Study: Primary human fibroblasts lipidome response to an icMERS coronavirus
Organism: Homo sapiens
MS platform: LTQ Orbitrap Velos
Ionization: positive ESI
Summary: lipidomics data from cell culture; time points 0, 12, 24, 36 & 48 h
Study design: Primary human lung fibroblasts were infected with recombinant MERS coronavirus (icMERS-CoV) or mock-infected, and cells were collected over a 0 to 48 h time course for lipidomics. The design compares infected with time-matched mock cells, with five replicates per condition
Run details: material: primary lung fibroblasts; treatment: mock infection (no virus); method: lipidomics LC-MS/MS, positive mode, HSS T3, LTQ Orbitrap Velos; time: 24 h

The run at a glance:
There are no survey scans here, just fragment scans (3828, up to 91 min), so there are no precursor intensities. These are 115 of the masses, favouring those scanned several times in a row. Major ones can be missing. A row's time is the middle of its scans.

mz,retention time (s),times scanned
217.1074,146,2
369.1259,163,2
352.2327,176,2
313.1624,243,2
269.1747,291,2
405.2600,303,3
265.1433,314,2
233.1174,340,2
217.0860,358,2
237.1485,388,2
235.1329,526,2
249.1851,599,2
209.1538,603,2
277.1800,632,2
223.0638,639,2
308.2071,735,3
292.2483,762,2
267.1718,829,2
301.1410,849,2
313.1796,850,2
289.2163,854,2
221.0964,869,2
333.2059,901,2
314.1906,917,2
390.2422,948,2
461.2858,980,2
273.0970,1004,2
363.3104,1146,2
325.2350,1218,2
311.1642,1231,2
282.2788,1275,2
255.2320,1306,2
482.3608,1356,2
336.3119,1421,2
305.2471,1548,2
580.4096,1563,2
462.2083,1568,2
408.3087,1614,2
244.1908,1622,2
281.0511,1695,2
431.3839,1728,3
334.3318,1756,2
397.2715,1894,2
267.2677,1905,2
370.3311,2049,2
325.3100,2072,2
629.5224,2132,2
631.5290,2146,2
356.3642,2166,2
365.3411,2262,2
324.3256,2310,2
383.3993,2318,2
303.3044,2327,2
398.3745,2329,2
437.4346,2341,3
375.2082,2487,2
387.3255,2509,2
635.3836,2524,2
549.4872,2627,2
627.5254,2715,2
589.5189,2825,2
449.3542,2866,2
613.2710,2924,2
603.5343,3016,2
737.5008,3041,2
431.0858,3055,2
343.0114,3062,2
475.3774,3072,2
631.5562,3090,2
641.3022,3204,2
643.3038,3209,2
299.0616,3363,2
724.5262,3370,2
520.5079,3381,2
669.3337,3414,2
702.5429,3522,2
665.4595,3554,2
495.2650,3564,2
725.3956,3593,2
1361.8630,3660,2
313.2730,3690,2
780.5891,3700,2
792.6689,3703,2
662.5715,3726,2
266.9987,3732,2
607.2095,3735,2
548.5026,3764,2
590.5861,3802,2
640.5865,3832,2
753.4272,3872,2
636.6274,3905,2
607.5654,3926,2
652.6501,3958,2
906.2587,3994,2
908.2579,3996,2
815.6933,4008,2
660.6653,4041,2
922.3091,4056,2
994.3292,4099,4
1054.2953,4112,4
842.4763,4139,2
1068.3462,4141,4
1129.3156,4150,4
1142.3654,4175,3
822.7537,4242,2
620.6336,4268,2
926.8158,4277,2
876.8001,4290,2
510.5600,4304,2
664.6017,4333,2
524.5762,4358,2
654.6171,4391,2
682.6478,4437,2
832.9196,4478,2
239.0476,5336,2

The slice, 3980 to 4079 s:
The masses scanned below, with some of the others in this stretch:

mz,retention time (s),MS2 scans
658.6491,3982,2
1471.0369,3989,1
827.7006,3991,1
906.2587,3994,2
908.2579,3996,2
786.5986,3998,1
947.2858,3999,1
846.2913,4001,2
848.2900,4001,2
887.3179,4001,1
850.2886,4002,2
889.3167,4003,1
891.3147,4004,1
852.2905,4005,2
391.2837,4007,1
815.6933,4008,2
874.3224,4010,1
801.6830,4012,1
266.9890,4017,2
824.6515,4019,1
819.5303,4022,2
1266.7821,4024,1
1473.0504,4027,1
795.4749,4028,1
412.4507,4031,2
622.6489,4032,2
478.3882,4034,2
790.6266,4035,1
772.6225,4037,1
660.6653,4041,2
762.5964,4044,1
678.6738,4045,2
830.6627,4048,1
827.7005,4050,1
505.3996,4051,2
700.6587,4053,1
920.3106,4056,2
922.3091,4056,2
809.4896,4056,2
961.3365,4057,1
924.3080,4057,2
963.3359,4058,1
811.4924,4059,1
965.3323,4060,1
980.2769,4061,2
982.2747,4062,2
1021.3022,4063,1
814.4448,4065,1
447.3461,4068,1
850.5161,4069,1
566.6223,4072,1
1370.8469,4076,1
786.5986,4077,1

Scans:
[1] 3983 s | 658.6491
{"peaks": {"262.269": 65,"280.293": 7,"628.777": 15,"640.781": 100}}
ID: Ion formula C44H84NO2+; adduct and structure open. This scan alone may not settle the call. Some main peaks are unassigned, so the spectrum may be mixed.

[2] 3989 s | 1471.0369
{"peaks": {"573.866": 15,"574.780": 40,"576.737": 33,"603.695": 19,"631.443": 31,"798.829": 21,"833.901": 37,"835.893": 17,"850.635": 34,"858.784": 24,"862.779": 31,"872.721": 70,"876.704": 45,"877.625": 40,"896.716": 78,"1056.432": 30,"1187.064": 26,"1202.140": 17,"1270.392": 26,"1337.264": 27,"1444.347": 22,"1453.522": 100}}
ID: Best ion formula, uncertain: C81H150NO17P2+. Some main peaks are unassigned, so the spectrum may be mixed.

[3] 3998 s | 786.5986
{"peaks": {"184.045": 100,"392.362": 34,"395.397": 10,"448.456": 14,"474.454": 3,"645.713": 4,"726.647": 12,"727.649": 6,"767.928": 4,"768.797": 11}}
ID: Best ion formula, uncertain: C44H85NO8P+.

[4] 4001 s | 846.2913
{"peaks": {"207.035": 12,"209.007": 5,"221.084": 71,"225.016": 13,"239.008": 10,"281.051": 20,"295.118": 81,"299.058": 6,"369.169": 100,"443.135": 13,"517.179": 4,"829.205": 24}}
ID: Likely siloxane background ion. This scan alone may not settle the call.

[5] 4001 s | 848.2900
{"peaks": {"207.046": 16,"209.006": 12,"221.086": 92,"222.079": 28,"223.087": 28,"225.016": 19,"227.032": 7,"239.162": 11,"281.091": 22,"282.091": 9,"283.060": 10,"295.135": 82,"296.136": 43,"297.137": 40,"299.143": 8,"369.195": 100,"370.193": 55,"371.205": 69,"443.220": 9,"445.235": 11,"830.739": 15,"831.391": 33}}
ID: Likely siloxane background ion. This scan alone may not settle the call.

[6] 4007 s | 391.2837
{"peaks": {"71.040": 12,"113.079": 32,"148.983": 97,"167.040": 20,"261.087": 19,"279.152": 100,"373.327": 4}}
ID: Best ion formula, uncertain: C24H39O4+. This scan alone may not settle the call. Some main peaks are unassigned, so the spectrum may be mixed.

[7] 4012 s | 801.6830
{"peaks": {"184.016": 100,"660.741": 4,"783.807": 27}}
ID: Best ion formula, uncertain: C46H94N2O6P+.
Assigned peaks: 184.016 = C7H7NO3P+

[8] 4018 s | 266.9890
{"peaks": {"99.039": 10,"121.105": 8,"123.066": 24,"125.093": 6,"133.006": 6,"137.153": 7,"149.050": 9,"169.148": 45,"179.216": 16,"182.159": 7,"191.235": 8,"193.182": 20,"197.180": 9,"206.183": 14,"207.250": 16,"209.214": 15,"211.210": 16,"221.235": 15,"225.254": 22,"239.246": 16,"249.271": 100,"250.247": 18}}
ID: Likely inorganic or metal-containing ion. This scan alone may not settle the call.

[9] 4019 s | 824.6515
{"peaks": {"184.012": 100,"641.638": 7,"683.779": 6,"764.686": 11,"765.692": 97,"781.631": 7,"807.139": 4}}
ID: Best ion formula, uncertain: C48H91NO7P+. This scan alone may not settle the call.

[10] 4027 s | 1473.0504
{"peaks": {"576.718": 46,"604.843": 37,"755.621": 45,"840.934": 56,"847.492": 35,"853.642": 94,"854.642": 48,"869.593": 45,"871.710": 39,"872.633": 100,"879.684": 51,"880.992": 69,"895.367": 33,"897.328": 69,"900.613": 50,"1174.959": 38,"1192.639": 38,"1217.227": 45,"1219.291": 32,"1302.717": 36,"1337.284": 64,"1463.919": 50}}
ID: Best ion formula, uncertain: C81H152NO17P2+. This scan alone may not settle the call. Some main peaks are unassigned, so the spectrum may be mixed.

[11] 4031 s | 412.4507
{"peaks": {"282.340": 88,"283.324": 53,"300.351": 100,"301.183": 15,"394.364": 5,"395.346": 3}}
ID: Ion formula C27H58NO+; adduct and structure open. This scan alone may not settle the call. Some main peaks are unassigned, so the spectrum may be mixed.

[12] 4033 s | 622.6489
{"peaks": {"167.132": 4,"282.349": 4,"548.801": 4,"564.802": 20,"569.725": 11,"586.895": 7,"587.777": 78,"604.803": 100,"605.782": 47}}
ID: Likely inorganic or metal-containing ion.

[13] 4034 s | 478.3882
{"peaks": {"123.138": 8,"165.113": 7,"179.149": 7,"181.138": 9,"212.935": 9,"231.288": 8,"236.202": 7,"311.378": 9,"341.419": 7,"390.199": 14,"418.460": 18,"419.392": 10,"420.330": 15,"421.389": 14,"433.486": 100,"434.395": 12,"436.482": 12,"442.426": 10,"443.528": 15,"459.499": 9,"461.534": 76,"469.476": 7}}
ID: Best ion formula, uncertain: C29H52NO4+. This scan alone may not settle the call. Some main peaks are unassigned, so the spectrum may be mixed.

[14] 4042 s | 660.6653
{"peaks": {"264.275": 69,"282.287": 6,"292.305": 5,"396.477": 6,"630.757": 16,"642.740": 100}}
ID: Best ion formula, uncertain: C44H86NO2+. Some main peaks are unassigned, so the spectrum may be mixed.

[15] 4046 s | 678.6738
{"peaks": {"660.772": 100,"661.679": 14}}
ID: Likely inorganic or metal-containing ion.

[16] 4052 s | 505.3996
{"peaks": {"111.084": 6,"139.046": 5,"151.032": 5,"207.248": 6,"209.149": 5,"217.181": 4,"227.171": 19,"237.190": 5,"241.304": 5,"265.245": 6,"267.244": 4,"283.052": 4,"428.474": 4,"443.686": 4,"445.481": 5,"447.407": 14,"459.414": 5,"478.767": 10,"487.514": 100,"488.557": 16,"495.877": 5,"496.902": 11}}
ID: Best ion formula, uncertain: C30H53N2O4+. This scan alone may not settle the call.

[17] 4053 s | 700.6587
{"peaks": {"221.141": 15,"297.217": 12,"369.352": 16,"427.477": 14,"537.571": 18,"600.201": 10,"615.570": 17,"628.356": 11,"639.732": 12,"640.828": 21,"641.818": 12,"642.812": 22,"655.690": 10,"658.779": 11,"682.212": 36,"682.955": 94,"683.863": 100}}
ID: Best ion formula, uncertain: C44H87NNaO3+. Another ion of the same compound would help confirm this.

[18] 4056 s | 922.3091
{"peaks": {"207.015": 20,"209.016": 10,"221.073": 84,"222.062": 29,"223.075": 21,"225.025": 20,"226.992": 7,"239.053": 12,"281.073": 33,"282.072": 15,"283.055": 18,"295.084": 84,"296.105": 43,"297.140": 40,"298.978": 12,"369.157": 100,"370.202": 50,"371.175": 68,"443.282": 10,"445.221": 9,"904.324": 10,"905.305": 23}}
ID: Likely siloxane background ion. This scan alone may not settle the call.

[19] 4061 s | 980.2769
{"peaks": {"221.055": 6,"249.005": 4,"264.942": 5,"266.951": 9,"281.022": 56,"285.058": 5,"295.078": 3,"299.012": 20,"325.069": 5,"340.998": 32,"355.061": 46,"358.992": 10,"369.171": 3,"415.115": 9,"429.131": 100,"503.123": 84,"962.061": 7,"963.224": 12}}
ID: Likely siloxane background ion. This scan alone may not settle the call.

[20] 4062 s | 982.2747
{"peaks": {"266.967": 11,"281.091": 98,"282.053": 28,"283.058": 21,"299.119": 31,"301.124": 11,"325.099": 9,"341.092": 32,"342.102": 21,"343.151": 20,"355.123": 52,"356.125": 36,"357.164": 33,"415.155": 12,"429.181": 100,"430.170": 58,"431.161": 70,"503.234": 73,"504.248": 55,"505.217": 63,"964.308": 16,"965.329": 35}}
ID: Likely siloxane background ion. This scan alone may not settle the call.

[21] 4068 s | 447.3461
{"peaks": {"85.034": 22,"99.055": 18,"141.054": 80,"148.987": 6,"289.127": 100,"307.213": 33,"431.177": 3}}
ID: Best ion formula, uncertain: C28H47O4+. This scan alone may not settle the call. Some main peaks are unassigned, so the spectrum may be mixed.

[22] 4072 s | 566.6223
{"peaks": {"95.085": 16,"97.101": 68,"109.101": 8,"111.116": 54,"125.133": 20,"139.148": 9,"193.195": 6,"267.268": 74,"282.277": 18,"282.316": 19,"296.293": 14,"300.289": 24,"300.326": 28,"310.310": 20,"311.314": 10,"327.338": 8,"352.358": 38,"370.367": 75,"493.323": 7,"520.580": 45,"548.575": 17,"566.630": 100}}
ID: Neutral losses: C2H6O to 520.580. Low-mass fragments fit 139.148 C10H19+, 125.133 C9H17+, 111.116 C8H15+, 109.101 C8H13+, 97.101 C7H13+, 95.085 C7H11+.

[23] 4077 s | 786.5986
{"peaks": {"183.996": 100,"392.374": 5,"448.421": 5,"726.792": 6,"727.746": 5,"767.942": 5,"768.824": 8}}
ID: Best ion formula, uncertain: C44H85NO8P+.

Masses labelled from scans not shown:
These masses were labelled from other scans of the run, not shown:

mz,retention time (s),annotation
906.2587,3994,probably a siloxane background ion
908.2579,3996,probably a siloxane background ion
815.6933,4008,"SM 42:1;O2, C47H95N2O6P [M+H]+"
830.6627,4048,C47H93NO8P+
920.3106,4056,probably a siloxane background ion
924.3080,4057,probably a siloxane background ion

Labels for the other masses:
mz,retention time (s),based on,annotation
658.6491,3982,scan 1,probably C44H84NO2+ (the spectrum may be mixed)
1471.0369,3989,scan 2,tentatively C81H150NO17P2+ (the spectrum may be mixed)
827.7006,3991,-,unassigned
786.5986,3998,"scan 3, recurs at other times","tentatively C44H85NO8P+ (perhaps background, or a peak's tail)"
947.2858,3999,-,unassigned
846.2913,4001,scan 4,probably a siloxane background ion
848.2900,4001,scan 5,probably a siloxane background ion
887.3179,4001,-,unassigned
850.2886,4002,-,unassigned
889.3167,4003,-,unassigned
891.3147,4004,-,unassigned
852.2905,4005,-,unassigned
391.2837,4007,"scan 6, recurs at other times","tentatively C24H39O4+ (the spectrum may be mixed) (perhaps background, or a peak's tail)"
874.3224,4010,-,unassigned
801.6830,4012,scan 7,tentatively C46H94N2O6P+
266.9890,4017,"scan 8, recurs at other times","probably an inorganic or metal-containing ion (perhaps background, or a peak's tail)"
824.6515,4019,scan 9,tentatively C48H91NO7P+
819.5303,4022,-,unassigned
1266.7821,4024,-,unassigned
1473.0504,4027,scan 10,tentatively C81H152NO17P2+ (the spectrum may be mixed)
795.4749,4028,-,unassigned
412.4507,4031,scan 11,probably C27H58NO+ (the spectrum may be mixed)
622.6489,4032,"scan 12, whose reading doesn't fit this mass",unassigned
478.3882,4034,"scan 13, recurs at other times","tentatively C29H52NO4+ (the spectrum may be mixed) (perhaps background, or a peak's tail)"
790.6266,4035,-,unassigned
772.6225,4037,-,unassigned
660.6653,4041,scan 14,tentatively C44H86NO2+ (the spectrum may be mixed)
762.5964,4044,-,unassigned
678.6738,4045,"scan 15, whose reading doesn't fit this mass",unassigned
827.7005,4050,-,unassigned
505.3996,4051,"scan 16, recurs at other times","tentatively C30H53N2O4+ (perhaps background, or a peak's tail)"
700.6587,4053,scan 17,tentatively C44H87NNaO3+
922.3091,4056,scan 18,probably a siloxane background ion
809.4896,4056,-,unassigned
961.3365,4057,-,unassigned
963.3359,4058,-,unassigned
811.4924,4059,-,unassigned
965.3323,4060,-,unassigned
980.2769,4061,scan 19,probably a siloxane background ion
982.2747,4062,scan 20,probably a siloxane background ion
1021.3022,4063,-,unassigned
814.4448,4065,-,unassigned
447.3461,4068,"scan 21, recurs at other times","tentatively C28H47O4+ (the spectrum may be mixed) (perhaps background, or a peak's tail)"
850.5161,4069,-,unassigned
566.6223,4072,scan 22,unassigned
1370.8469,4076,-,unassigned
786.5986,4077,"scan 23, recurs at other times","tentatively C44H85NO8P+ (perhaps background, or a peak's tail)"